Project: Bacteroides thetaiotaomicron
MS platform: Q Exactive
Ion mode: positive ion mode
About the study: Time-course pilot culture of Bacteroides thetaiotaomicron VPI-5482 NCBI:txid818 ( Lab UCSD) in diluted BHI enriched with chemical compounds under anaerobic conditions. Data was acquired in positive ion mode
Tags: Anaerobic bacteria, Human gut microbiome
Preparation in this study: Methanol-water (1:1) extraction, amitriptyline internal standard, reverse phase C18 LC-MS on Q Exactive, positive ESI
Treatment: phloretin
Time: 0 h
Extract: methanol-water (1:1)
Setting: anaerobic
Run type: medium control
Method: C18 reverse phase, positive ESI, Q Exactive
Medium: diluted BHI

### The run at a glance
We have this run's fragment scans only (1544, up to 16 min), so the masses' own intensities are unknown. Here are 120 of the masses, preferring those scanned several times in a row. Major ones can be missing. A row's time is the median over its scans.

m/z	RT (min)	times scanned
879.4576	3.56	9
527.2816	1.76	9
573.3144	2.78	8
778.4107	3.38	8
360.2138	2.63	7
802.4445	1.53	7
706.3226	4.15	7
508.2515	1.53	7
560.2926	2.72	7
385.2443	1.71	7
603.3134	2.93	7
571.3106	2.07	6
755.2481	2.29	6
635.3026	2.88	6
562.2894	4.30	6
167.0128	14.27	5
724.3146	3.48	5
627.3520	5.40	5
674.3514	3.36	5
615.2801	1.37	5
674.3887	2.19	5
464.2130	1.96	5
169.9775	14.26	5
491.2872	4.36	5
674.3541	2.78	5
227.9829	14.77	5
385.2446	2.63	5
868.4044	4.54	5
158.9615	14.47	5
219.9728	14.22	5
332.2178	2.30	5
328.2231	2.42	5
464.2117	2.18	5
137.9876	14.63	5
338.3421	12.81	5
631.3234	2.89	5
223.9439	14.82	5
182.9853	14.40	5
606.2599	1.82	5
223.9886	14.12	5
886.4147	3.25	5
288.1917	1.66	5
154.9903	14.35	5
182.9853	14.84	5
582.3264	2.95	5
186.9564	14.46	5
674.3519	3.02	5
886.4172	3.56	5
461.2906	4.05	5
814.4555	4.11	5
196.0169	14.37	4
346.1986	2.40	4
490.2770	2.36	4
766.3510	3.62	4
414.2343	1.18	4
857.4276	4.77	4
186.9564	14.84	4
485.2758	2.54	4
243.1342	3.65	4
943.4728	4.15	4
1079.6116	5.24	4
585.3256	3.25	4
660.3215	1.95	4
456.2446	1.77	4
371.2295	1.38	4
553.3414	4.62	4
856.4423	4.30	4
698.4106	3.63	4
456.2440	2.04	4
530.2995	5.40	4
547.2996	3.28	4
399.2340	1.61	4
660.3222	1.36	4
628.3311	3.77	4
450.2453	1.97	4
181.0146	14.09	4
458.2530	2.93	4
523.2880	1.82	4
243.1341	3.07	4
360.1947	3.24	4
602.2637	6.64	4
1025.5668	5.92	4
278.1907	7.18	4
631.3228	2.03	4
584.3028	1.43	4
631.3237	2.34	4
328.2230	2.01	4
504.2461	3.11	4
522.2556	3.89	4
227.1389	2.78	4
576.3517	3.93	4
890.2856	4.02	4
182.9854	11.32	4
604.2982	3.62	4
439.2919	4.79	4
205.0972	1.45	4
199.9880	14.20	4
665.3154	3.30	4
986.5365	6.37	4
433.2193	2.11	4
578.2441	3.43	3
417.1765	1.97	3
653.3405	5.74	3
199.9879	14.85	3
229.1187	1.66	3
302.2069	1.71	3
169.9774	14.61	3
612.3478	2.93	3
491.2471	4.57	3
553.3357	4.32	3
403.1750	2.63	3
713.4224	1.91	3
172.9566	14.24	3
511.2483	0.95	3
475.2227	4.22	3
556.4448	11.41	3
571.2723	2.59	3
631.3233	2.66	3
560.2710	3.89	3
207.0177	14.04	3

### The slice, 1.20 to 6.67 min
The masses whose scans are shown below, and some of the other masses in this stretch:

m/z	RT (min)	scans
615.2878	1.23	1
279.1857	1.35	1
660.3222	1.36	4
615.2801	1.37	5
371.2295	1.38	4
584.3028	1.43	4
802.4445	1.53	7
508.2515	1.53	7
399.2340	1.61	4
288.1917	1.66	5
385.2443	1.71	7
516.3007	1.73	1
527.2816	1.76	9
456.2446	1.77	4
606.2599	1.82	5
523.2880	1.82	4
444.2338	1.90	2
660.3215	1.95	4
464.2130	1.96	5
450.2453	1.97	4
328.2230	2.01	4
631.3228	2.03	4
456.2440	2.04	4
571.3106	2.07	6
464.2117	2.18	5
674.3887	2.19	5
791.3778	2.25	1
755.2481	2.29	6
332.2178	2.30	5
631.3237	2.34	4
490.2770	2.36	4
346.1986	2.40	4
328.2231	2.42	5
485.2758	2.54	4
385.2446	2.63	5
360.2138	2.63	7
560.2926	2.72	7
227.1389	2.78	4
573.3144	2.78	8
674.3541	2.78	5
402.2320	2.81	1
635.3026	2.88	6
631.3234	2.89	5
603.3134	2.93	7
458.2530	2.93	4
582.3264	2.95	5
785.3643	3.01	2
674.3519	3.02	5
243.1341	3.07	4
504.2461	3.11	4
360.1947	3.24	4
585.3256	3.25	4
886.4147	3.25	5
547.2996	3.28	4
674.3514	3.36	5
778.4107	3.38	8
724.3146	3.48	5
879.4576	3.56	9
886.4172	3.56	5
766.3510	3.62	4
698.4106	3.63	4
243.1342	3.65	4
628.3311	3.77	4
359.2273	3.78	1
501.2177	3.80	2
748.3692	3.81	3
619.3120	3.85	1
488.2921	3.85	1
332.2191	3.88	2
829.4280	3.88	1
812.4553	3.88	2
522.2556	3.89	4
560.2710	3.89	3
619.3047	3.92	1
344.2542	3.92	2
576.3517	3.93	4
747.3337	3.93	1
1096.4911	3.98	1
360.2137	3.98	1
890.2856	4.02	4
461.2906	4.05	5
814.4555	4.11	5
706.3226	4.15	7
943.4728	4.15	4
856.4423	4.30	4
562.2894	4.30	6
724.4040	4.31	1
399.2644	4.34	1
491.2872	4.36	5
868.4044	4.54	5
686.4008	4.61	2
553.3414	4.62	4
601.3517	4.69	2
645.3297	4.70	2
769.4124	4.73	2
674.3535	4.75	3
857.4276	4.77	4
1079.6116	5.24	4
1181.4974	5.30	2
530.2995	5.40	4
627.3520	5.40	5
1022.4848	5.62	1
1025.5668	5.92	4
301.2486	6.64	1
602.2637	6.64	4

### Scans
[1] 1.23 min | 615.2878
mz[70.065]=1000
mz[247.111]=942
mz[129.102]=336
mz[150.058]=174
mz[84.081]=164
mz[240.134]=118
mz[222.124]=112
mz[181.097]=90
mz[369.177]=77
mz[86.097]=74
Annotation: Low-mass fragments fit 129.102 C6H13N2O+, 86.097 C5H12N+, 84.081 C5H10N+, 70.065 C4H8N+. Commonly read as 84.081 (lysine or pipecolate immonium), 70.065 (proline immonium), though other structures fit. Formula: undetermined. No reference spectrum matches.

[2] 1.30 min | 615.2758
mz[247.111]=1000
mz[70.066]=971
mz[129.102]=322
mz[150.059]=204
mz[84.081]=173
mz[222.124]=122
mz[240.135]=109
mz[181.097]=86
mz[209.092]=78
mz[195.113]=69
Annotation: Low-mass fragments fit 129.102 C6H13N2O+, 84.081 C5H10N+, 70.066 C4H8N+. Commonly read as 84.081 (lysine or pipecolate immonium), 70.066 (proline immonium), though other structures fit. Formula: undetermined. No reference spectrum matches.

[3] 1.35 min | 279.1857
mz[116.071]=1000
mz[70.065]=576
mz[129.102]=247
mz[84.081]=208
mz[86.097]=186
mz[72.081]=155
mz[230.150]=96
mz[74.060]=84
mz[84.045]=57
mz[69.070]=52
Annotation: Low-mass fragments fit 116.071 C5H10NO2+, 86.097 C5H12N+, 84.081 C5H10N+, 74.060 C3H8NO+, 72.081 C4H10N+, 70.065 C4H8N+, 69.070 C5H9+. Commonly read as 86.097 (leucine or isoleucine immonium), 84.081 (lysine or pipecolate immonium), 70.065 (proline immonium), though other structures fit. Formula: undetermined. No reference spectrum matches.

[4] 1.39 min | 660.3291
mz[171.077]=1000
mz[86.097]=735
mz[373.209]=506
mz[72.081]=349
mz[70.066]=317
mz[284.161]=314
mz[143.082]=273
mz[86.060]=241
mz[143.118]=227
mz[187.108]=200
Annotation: Low-mass fragments fit 171.077 C7H11N2O3+, 143.118 C7H15N2O+, 143.082 C6H11N2O2+, 86.097 C5H12N+, 86.060 C4H8NO+, 72.081 C4H10N+, 70.066 C4H8N+. Commonly read as 86.097 (leucine or isoleucine immonium), 70.066 (proline immonium), though other structures fit. Formula: undetermined. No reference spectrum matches.

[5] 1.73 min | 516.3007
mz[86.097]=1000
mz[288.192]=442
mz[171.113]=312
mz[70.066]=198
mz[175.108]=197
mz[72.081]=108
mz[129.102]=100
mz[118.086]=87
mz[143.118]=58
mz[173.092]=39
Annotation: Low-mass fragments fit 171.113 C8H15N2O2+, 143.118 C7H15N2O+, 129.102 C6H13N2O+, 118.086 C5H12NO2+, 86.097 C5H12N+, 72.081 C4H10N+, 70.066 C4H8N+. Commonly read as 86.097 (leucine or isoleucine immonium), 70.066 (proline immonium), though other structures fit. Formula: undetermined. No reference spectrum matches.

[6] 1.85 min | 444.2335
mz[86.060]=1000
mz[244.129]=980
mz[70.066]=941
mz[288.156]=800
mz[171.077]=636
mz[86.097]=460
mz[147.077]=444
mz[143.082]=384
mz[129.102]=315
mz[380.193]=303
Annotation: Low-mass fragments fit 171.077 C7H11N2O3+, 147.077 C5H11N2O3+, 143.082 C6H11N2O2+, 129.102 C6H13N2O+, 86.097 C5H12N+, 86.060 C4H8NO+, 70.066 C4H8N+. Commonly read as 86.097 (leucine or isoleucine immonium), 70.066 (proline immonium), though other structures fit. Ranked ion formulas (unconfirmed): C20H34N3O8+, score 0.13. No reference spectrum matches.

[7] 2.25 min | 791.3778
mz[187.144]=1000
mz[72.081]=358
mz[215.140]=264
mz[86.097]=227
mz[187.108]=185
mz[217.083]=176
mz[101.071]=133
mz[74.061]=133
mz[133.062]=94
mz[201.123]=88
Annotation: Likely formula C32H54N8O15 ([M+H]+, ion C32H55N8O15+). Class: Carboxylic acids and derivatives.
Peak assignments:
  m/z 72.081 C4H10N+
  m/z 74.061 C3H8NO+
  m/z 86.097 C5H12N+
  m/z 101.071 C4H9N2O+
  m/z 133.062 C4H9N2O3+
  m/z 187.108 C8H15N2O3+
  m/z 187.144 C9H19N2O2+
  m/z 201.123 C9H17N2O3+
  m/z 215.140 C10H19N2O3+

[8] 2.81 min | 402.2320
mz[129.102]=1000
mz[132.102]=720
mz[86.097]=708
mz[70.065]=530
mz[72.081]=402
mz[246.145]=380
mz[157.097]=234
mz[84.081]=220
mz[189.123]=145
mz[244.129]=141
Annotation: Low-mass fragments fit 157.097 C7H13N2O2+, 86.097 C5H12N+, 84.081 C5H10N+, 72.081 C4H10N+, 70.065 C4H8N+. Commonly read as 86.097 (leucine or isoleucine immonium), 84.081 (lysine or pipecolate immonium), 70.065 (proline immonium), though other structures fit. Formula: undetermined. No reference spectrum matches.

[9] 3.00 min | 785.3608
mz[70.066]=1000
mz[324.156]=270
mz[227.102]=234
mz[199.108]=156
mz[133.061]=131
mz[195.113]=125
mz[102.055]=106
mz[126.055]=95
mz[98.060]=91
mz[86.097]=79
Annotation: Low-mass fragments fit 126.055 C6H8NO2+, 102.055 C4H8NO2+, 98.060 C5H8NO+, 86.097 C5H12N+, 70.066 C4H8N+. Commonly read as 70.066 (proline immonium), though other structures fit. Formula: undetermined. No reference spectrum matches.

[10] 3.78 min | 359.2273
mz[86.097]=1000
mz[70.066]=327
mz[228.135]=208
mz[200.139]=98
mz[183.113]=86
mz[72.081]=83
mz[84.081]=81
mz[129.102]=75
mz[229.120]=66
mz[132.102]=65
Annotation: Tentatively Leu-Asn-Ile, CCC(C)C(NC(=O)C(CC(N)=O)NC(=O)C(N)CC(C)C)C(=O)O or a related isomer (C16H30N4O5, [M+H]+).
Peak assignments:
  m/z 70.066 C4H8N+
  m/z 72.081 C4H10N+
  m/z 84.081 C5H10N+
  m/z 86.097 C5H12N+
  m/z 129.102 C6H13N2O+
  m/z 132.102 C6H14NO2+
  m/z 183.113 C9H15N2O2+
  m/z 200.139 C9H18N3O2+
  m/z 228.135 C10H18N3O3+
  m/z 229.120 C10H17N2O4+
Chance of each structure for C16H30N4O5 [M+H]+:
  17% Leu-Asn-Ile, CCC(C)C(NC(=O)C(CC(N)=O)NC(=O)C(N)CC(C)C)C(=O)O
  12% Ile-Asn-Ile, CCC(C)C(N)C(=O)NC(CC(N)=O)C(=O)NC(C(=O)O)C(C)CC
  7% Ile-Asn-Leu, CCC(C)C(N)C(=O)NC(CC(N)=O)C(=O)NC(CC(C)C)C(=O)O
  6% Leu-Asn-Leu, CC(C)CC(N)C(=O)NC(CC(N)=O)C(=O)NC(CC(C)C)C(=O)O
  58% something else

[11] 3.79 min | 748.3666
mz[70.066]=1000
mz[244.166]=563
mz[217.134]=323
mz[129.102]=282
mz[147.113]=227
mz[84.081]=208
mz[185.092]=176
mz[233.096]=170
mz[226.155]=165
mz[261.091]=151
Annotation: Likely CSCCC(NC(=O)C(N)CCC(=O)O)C(=O)N1CCCC1C(=O)NC(Cc1ccccc1)C(=O)N1CCCC1C(=O)NC(CCCCN)C(=O)O or a close isomer (C35H53N7O9S, [M+H]+). Class: Polypeptides.
Peak assignments:
  m/z 70.066 C4H8N+
  m/z 84.081 C5H10N+
  m/z 129.102 C6H13N2O+
  m/z 147.113 C6H15N2O2+
  m/z 185.092 C8H13N2O3+
  m/z 217.134 C13H17N2O+
  m/z 226.155 C11H20N3O2+
  m/z 244.166 C11H22N3O3+

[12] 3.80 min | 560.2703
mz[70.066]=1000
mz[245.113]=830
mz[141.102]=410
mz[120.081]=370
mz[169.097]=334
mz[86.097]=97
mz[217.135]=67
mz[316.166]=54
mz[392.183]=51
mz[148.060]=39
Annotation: Likely CC(N)C(=O)N1CCCC1C(=O)NC(Cc1ccccc1)C(=O)N1CCCC1C(=O)NC(CCC(=O)O)C(=O)O or a close isomer (C27H37N5O8, [M+H]+). Class: Polypeptides.
Peak assignments:
  m/z 70.066 C4H8N+
  m/z 86.097 C5H12N+
  m/z 120.081 C8H10N+
  m/z 141.102 C7H13N2O+
  m/z 169.097 C8H13N2O2+
  m/z 217.135 C13H17N2O+
  m/z 245.113 C10H17N2O5+
  m/z 316.166 C17H22N3O3+

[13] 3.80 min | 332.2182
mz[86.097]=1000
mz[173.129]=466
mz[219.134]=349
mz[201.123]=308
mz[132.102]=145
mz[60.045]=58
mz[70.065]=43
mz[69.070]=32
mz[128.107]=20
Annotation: Likely formula C15H29N3O5 ([M+H]+, ion C15H30N3O5+).
Peak assignments:
  m/z 60.045 C2H6NO+
  m/z 70.065 C4H8N+
  m/z 86.097 C5H12N+
  m/z 132.102 C6H14NO2+
  m/z 173.129 C8H17N2O2+
  m/z 201.123 C9H17N2O3+
  m/z 219.134 C9H19N2O4+
Chance of each structure for C15H29N3O5 [M+H]+:
  11% Ile-Ser-Ile, CCC(C)C(N)C(=O)NC(CO)C(=O)NC(C(=O)O)C(C)CC
  6% Leu-Ser-Leu, CC(C)CC(N)C(=O)NC(CO)C(=O)NC(CC(C)C)C(=O)O
  4% Ile-Ser-Leu, CCC(C)C(N)C(=O)NC(CO)C(=O)NC(CC(C)C)C(=O)O
  4% Leu-Ser-Ile, CCC(C)C(NC(=O)C(CO)NC(=O)C(N)CC(C)C)C(=O)O
  75% something else

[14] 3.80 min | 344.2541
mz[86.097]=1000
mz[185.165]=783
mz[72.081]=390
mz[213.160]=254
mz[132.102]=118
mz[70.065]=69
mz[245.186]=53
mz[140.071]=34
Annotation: Likely formula C17H33N3O4 ([M+H]+, ion C17H34N3O4+). Class: Polypeptides.
Peak assignments:
  m/z 70.065 C4H8N+
  m/z 72.081 C4H10N+
  m/z 86.097 C5H12N+
  m/z 132.102 C6H14NO2+
  m/z 185.165 C10H21N2O+
  m/z 213.160 C11H21N2O2+
  m/z 245.186 C12H25N2O3+ loss of C5H9NO
Chance of each structure for C17H33N3O4 [M+H]+:
  6% Val-Ile-Ile, CCC(C)C(NC(=O)C(NC(=O)C(N)C(C)C)C(C)CC)C(=O)O
  4% Val-Ile-Leu, CCC(C)C(NC(=O)C(N)C(C)C)C(=O)NC(CC(C)C)C(=O)O
  3% Val-Leu-Ile, CCC(C)C(NC(=O)C(CC(C)C)NC(=O)C(N)C(C)C)C(=O)O
  87% something else

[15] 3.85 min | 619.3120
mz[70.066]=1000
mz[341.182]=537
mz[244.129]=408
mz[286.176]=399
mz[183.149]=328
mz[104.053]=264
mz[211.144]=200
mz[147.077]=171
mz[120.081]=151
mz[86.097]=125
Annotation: Low-mass fragments fit 147.077 C5H11N2O3+, 120.081 C8H10N+, 86.097 C5H12N+, 70.066 C4H8N+. Commonly read as 120.081 (phenylalanine immonium), 70.066 (proline immonium), though other structures fit. Ranked ion formulas (unconfirmed): C26H47N6O9S+, score 0.08. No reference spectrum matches.

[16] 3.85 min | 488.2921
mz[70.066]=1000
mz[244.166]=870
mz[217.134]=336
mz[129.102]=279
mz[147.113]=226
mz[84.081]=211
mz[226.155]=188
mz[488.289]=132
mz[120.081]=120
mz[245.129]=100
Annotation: Low-mass fragments fit 147.113 C6H15N2O2+, 129.102 C6H13N2O+, 120.081 C8H10N+, 84.081 C5H10N+, 70.066 C4H8N+. Commonly read as 84.081 (lysine or pipecolate immonium), 70.066 (proline immonium), though other structures fit. Ranked ion formulas (unconfirmed): C30H38N3O3+, score 0.12. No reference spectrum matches.

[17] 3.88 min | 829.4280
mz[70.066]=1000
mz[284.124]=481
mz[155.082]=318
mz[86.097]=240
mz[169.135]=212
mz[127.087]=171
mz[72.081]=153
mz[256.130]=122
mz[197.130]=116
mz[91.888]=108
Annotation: Likely formula C36H60N8O14 ([M+H]+, ion C36H61N8O14+). A better scan would help confirm this.
Peak assignments:
  m/z 70.066 C4H8N+
  m/z 72.081 C4H10N+
  m/z 86.097 C5H12N+
  m/z 127.087 C6H11N2O+
  m/z 155.082 C7H11N2O2+
  m/z 197.130 C10H17N2O2+

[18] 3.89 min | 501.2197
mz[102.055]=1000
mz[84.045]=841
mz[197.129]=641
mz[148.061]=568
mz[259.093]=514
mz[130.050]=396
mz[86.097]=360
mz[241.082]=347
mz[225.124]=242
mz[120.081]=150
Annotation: Likely formula C21H32N4O10 ([M+H]+, ion C21H33N4O10+).
Peak assignments:
  m/z 84.045 C4H6NO+
  m/z 86.097 C5H12N+
  m/z 102.055 C4H8NO2+
  m/z 120.081 C8H10N+
  m/z 130.050 C5H8NO3+
  m/z 148.061 C5H10NO4+
  m/z 197.129 C10H17N2O2+
  m/z 225.124 C11H17N2O3+
  m/z 241.082 C10H13N2O5+
  m/z 259.093 C10H15N2O6+
Chance of each structure for C21H32N4O10 [M+H]+:
  13% CC(C)CC(NC(=O)C1CCC(=O)N1)C(=O)NC(CCC(=O)O)C(=O)NC(CCC(=O)O)C(=O)O (in silico)
  5% CCC(C)C(NC(=O)C1CCC(=O)N1)C(=O)NC(CCC(=O)O)C(=O)NC(CCC(=O)O)C(=O)O (in silico)
  82% something else

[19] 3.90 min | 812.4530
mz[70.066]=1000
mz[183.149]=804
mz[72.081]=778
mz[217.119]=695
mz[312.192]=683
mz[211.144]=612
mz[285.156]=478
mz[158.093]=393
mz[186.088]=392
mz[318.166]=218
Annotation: Tentative composition C36H62N9O12+.
Peak assignments:
  m/z 70.066 C4H8N+
  m/z 72.081 C4H10N+
  m/z 158.093 C6H12N3O2+
  m/z 183.149 C10H19N2O+
  m/z 186.088 C7H12N3O3+
  m/z 211.144 C11H19N2O2+
  m/z 217.119 C9H17N2O4+

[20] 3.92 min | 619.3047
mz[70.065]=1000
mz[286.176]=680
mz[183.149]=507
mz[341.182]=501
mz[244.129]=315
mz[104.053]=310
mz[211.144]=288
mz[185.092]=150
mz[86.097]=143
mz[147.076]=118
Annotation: Low-mass fragments fit 147.076 C5H11N2O3+, 86.097 C5H12N+, 70.065 C4H8N+. Commonly read as 70.065 (proline immonium), though other structures fit. Formula: undetermined. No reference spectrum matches.

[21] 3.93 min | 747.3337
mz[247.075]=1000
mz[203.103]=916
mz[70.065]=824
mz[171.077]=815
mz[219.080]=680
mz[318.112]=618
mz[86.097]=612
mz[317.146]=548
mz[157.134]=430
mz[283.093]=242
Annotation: Ranked ion formulas (unconfirmed): C29H55N4O16S+, score 0.89; C37H51N2O14+, score 0.10. Assuming C29H55N4O16S+: assigned ions: 283.093 C12H15N2O6+, 203.103 C8H15N2O4+, 171.077 C7H11N2O3+, 157.134 C8H17N2O+, 86.097 C5H12N+, 70.065 C4H8N+. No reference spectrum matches.

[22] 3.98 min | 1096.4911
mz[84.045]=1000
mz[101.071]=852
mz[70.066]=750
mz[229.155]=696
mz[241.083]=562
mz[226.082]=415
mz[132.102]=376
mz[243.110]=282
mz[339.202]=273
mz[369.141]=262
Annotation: Low-mass fragments fit 132.102 C6H14NO2+, 101.071 C4H9N2O+, 84.045 C4H6NO+, 70.066 C4H8N+. Commonly read as 84.045 (glutamate or glutamine fragment), 70.066 (proline immonium), though other structures fit. Formula: undetermined. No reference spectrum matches.

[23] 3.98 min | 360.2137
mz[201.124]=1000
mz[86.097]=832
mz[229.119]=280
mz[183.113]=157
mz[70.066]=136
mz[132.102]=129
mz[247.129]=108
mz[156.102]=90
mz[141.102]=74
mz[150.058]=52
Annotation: Likely formula C16H29N3O6 ([M+H]+, ion C16H30N3O6+).
Peak assignments:
  m/z 70.066 C4H8N+
  m/z 86.097 C5H12N+
  m/z 132.102 C6H14NO2+
  m/z 141.102 C7H13N2O+
  m/z 156.102 C8H14NO2+
  m/z 183.113 C9H15N2O2+
  m/z 201.124 C9H17N2O3+
  m/z 229.119 C10H17N2O4+
  m/z 247.129 C10H19N2O5+
Chance of each structure for C16H29N3O6 [M+H]+:
  13% Ile-Asp-Ile, CCC(C)C(N)C(=O)NC(CC(=O)O)C(=O)NC(C(=O)O)C(C)CC
  8% Leu-Asp-Ile, CCC(C)C(NC(=O)C(CC(=O)O)NC(=O)C(N)CC(C)C)C(=O)O
  6% Ile-Asp-Leu, CCC(C)C(N)C(=O)NC(CC(=O)O)C(=O)NC(CC(C)C)C(=O)O
  6% Leu-Asp-Leu, CC(C)CC(N)C(=O)NC(CC(=O)O)C(=O)NC(CC(C)C)C(=O)O
  67% something else

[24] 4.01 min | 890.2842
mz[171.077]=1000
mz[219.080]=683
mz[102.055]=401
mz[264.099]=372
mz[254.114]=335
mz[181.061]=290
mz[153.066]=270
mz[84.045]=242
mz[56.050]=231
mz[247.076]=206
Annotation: Low-mass fragments fit 171.077 C7H11N2O3+, 153.066 C7H9N2O2+, 102.055 C4H8NO2+, 84.045 C4H6NO+, 56.050 C3H6N+. Commonly read as 84.045 (glutamate or glutamine fragment), though other structures fit. Formula: undetermined. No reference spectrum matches.

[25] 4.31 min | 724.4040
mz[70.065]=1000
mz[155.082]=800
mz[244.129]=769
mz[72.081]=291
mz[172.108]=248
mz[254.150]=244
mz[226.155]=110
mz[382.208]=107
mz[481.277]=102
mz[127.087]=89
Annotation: Low-mass fragments fit 127.087 C6H11N2O+, 72.081 C4H10N+, 70.065 C4H8N+. Commonly read as 70.065 (proline immonium), though other structures fit. Formula: undetermined. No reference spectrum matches.

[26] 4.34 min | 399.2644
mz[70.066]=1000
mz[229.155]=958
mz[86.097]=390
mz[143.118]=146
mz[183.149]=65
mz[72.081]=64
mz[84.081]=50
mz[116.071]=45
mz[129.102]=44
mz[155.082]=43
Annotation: Ranked ion formulas (unconfirmed): C24H35N2O3+, score 0.68. Top candidate: [M+H]+ of C24H34N2O3. Assuming C24H35N2O3+: fragments: 229.155 C11H21N2O3+, 183.149 C10H19N2O+, 155.082 C7H11N2O2+, 143.118 C7H15N2O+, 129.102 C6H13N2O+, 116.071 C5H10NO2+, 86.097 C5H12N+, 84.081 C5H10N+, 72.081 C4H10N+, 70.066 C4H8N+. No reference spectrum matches.

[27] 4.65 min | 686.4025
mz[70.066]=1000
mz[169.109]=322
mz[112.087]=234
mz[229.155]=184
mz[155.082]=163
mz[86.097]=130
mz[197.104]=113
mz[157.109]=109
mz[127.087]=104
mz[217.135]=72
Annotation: Tentative composition C33H52N9O7+.
Peak assignments:
  m/z 70.066 C4H8N+
  m/z 86.097 C5H12N+
  m/z 112.087 C5H10N3+
  m/z 127.087 C6H11N2O+
  m/z 155.082 C7H11N2O2+
  m/z 157.109 C6H13N4O+
  m/z 169.109 C7H13N4O+
  m/z 197.104 C8H13N4O2+
  m/z 217.135 C13H17N2O+
  m/z 229.155 C11H21N2O3+

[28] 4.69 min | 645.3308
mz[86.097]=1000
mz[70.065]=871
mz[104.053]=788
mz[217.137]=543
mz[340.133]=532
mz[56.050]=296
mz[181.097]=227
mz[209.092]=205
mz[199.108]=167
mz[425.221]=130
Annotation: Tentative composition C28H49N6O9S+.
Peak assignments:
  m/z 56.050 C3H6N+
  m/z 70.065 C4H8N+
  m/z 86.097 C5H12N+
  m/z 104.053 C4H10NS+
  m/z 181.097 C9H13N2O2+
  m/z 199.108 C9H15N2O3+
  m/z 209.092 C10H13N2O3+
  m/z 217.137 C10H21N2OS+
Chance of each structure for C28H48N6O9S [M+H]+:
  19% CCC(C)C(NC(=O)C(CCSC)NC(=O)C1CCCN1C(=O)C(N)CCC(=O)O)C(=O)NCC(=O)NC(C(=O)O)C(C)C
  81% something else

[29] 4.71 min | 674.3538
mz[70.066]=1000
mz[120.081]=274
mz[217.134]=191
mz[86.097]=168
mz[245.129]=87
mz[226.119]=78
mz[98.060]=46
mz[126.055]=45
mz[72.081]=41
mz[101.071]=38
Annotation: Tentatively CC(C)C(NC(=O)C(CO)NC(=O)C(CCC(N)=O)NC(=O)C1CCCN1C(=O)C1CCCN1C(=O)C(N)Cc1ccccc1)C(=O)O or a related isomer (C32H47N7O9, [M+H]+). Class: Polypeptides.
Peak assignments:
  m/z 70.066 C4H8N+
  m/z 72.081 C4H10N+
  m/z 86.097 C5H12N+
  m/z 98.060 C5H8NO+
  m/z 120.081 C8H10N+
  m/z 126.055 C6H8NO2+
  m/z 217.134 C13H17N2O+
  m/z 226.119 C10H16N3O3+
  m/z 245.129 C14H17N2O2+

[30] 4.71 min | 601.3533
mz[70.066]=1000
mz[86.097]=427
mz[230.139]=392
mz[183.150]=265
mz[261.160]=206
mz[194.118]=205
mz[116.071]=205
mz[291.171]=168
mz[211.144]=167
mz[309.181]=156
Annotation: Likely formula C27H48N6O9 ([M+H]+, ion C27H49N6O9+). A better scan would help confirm this.
Peak assignments:
  m/z 70.066 C4H8N+
  m/z 86.097 C5H12N+
  m/z 116.071 C5H10NO2+
  m/z 183.150 C10H19N2O+
  m/z 194.118 C11H16NO2+
  m/z 211.144 C11H19N2O2+
  m/z 261.160 C15H21N2O2+
  m/z 291.171 C16H23N2O3+
  m/z 309.181 C16H25N2O4+

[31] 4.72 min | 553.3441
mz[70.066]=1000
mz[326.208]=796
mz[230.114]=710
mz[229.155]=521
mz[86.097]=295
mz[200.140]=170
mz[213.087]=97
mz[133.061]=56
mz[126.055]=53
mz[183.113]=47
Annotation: Low-mass fragments fit 126.055 C6H8NO2+, 86.097 C5H12N+, 70.066 C4H8N+. Commonly read as 86.097 (leucine or isoleucine immonium), 70.066 (proline immonium), though other structures fit. Formula: undetermined. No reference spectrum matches.

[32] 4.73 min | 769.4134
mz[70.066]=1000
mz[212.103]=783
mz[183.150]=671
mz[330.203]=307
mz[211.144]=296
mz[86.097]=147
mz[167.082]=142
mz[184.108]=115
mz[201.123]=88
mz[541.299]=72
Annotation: Likely formula C34H56N8O12 ([M+H]+, ion C34H57N8O12+).
Peak assignments:
  m/z 70.066 C4H8N+
  m/z 86.097 C5H12N+
  m/z 167.082 C8H11N2O2+
  m/z 183.150 C10H19N2O+
  m/z 184.108 C8H14N3O2+
  m/z 201.123 C9H17N2O3+
  m/z 211.144 C11H19N2O2+
  m/z 212.103 C9H14N3O3+

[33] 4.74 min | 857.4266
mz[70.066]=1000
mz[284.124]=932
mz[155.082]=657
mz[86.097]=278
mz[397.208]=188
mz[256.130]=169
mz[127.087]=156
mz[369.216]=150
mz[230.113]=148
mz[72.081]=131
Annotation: Low-mass fragments fit 155.082 C7H11N2O2+, 127.087 C6H11N2O+, 86.097 C5H12N+, 72.081 C4H10N+, 70.066 C4H8N+. Commonly read as 86.097 (leucine or isoleucine immonium), 70.066 (proline immonium), though other structures fit. Formula: undetermined. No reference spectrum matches.

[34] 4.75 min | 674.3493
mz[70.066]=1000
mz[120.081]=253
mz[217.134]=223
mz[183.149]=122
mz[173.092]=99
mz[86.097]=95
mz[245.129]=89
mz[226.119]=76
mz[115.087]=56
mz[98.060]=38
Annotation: Tentatively CC(C)C(NC(=O)C(CO)NC(=O)C(CCC(N)=O)NC(=O)C1CCCN1C(=O)C1CCCN1C(=O)C(N)Cc1ccccc1)C(=O)O or a related isomer (C32H47N7O9, [M+H]+). Class: Polypeptides.
Peak assignments:
  m/z 70.066 C4H8N+
  m/z 86.097 C5H12N+
  m/z 115.087 C5H11N2O+
  m/z 120.081 C8H10N+
  m/z 173.092 C7H13N2O3+
  m/z 183.149 C10H19N2O+
  m/z 217.134 C13H17N2O+
  m/z 226.119 C10H16N3O3+
  m/z 245.129 C14H17N2O2+

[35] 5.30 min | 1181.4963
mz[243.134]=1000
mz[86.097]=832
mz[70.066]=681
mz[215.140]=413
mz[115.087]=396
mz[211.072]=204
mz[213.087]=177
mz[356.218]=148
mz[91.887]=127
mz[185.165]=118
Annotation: Low-mass fragments fit 115.087 C5H11N2O+, 86.097 C5H12N+, 70.066 C4H8N+. Commonly read as 86.097 (leucine or isoleucine immonium), 70.066 (proline immonium), though other structures fit. Formula: undetermined. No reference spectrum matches.

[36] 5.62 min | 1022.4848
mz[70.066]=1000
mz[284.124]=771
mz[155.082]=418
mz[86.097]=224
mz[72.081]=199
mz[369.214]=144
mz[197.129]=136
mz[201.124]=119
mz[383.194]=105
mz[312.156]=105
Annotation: Low-mass fragments fit 86.097 C5H12N+, 72.081 C4H10N+, 70.066 C4H8N+. Commonly read as 86.097 (leucine or isoleucine immonium), 70.066 (proline immonium), though other structures fit. Formula: undetermined. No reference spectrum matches.

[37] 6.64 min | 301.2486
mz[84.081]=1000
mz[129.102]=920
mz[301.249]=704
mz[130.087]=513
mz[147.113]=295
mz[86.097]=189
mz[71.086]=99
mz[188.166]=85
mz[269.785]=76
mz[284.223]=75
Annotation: [M+H]+ of C16H32N2O3; best candidate, uncertain: Lys-C10:0, CCCCCCCCCC(=O)NC(CCCCN)C(=O)O. Class: Carboxylic acids and derivatives.
Peak assignments:
  m/z 71.086 C5H11+
  m/z 84.081 C5H10N+
  m/z 86.097 C5H12N+
  m/z 129.102 C6H13N2O+
  m/z 130.087 C6H12NO2+
  m/z 147.113 C6H15N2O2+
  m/z 284.223 C16H30NO3+ loss of NH3
  m/z 301.249 precursor
Chance of each structure for C16H32N2O3 [M+H]+:
  64% Lys-C10:0, CCCCCCCCCC(=O)NC(CCCCN)C(=O)O
  36% something else

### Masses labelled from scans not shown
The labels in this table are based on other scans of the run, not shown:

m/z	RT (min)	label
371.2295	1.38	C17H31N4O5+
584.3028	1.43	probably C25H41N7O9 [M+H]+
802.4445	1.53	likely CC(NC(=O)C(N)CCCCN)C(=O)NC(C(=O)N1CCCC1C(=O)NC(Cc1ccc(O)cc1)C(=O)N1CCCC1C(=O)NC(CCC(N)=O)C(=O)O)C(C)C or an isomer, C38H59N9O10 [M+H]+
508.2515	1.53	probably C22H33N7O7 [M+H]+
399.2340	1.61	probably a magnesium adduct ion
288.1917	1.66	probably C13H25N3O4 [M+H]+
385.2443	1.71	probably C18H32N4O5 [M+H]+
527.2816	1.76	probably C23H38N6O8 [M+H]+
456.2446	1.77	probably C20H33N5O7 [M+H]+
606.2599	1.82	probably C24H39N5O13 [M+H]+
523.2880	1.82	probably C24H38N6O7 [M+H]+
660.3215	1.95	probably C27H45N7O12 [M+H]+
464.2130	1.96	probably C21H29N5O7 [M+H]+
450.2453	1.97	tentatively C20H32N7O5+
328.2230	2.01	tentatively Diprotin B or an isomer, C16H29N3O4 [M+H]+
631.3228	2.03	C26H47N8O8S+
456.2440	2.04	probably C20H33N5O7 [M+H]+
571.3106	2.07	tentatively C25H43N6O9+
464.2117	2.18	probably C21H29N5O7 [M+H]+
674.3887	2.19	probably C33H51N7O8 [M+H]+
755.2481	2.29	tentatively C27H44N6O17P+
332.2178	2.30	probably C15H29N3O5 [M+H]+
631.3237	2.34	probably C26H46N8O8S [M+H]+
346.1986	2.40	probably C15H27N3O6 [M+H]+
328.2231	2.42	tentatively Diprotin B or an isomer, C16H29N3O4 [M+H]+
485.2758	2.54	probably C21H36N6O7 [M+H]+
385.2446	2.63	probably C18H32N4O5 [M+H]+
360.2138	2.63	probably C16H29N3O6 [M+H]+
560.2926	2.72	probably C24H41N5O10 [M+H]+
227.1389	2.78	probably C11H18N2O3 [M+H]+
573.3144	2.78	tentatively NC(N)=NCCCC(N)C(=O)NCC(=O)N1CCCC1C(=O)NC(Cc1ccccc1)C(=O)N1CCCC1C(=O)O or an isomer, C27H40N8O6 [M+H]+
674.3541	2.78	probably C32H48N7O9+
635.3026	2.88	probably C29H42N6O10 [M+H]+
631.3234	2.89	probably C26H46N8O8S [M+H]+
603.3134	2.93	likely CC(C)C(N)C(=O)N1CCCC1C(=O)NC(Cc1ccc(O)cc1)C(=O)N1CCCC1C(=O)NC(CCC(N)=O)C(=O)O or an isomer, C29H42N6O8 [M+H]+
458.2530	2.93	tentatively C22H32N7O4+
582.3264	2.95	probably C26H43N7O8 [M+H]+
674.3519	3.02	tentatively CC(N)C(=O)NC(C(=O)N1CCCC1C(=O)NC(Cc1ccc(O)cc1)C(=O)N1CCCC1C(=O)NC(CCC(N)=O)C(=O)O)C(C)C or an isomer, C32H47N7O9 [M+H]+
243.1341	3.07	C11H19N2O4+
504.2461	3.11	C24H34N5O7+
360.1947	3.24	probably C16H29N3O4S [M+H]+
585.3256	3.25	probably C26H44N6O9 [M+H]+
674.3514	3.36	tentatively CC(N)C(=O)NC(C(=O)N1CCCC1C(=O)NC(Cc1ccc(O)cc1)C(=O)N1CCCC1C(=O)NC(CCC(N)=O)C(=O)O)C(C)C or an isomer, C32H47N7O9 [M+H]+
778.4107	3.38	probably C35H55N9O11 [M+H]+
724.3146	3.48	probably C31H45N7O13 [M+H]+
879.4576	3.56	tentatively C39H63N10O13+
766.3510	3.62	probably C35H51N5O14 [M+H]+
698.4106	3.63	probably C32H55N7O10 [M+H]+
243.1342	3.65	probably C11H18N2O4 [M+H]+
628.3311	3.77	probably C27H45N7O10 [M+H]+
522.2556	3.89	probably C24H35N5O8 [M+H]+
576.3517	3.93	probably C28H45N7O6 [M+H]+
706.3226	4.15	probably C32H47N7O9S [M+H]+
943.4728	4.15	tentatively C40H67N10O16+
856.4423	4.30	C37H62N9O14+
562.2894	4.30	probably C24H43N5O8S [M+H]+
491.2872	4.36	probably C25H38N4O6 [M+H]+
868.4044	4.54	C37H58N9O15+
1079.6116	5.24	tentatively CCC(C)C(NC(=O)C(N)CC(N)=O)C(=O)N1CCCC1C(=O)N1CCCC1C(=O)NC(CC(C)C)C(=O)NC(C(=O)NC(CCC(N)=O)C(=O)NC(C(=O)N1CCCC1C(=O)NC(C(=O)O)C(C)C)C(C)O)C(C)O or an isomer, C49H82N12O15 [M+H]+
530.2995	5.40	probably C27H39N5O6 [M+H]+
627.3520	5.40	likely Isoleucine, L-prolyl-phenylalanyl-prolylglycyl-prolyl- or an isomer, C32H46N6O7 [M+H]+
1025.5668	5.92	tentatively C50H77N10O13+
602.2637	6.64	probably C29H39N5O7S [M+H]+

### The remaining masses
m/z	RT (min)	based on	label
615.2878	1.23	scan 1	unknown
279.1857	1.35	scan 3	unknown
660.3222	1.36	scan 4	unknown
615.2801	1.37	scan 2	unknown
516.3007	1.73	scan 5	unknown
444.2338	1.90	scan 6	unknown
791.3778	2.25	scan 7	probably C32H54N8O15 [M+H]+
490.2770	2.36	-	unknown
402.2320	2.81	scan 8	unknown
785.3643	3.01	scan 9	unknown
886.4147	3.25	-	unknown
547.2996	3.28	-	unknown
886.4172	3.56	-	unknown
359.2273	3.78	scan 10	tentatively Leu-Asn-Ile or an isomer, C16H30N4O5 [M+H]+
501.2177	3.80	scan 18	probably C21H32N4O10 [M+H]+
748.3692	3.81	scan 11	likely CSCCC(NC(=O)C(N)CCC(=O)O)C(=O)N1CCCC1C(=O)NC(Cc1ccccc1)C(=O)N1CCCC1C(=O)NC(CCCCN)C(=O)O or an isomer, C35H53N7O9S [M+H]+
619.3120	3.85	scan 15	unknown
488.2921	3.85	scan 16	unknown
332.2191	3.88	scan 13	probably C15H29N3O5 [M+H]+
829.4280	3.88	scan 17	probably C36H60N8O14 [M+H]+
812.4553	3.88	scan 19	tentatively C36H62N9O12+
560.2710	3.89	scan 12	likely CC(N)C(=O)N1CCCC1C(=O)NC(Cc1ccccc1)C(=O)N1CCCC1C(=O)NC(CCC(=O)O)C(=O)O or an isomer, C27H37N5O8 [M+H]+
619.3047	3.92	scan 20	unknown
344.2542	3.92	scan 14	probably C17H33N3O4 [M+H]+
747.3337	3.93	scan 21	unknown
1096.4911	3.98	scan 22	unknown
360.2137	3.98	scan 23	probably C16H29N3O6 [M+H]+
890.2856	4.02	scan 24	unknown
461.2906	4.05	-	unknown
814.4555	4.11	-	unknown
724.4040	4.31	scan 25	unknown
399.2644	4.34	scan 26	unknown
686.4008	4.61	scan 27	tentatively C33H52N9O7+
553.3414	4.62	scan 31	unknown
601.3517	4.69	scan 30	probably C27H48N6O9 [M+H]+
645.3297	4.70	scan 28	tentatively C28H49N6O9S+
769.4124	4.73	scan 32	probably C34H56N8O12 [M+H]+
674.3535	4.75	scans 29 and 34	tentatively CC(C)C(NC(=O)C(CO)NC(=O)C(CCC(N)=O)NC(=O)C1CCCN1C(=O)C1CCCN1C(=O)C(N)Cc1ccccc1)C(=O)O or an isomer, C32H47N7O9 [M+H]+
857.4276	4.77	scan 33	unknown
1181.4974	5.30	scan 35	unknown
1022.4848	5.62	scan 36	unknown
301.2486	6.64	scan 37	tentatively Lys-C10:0, C16H32N2O3 [M+H]+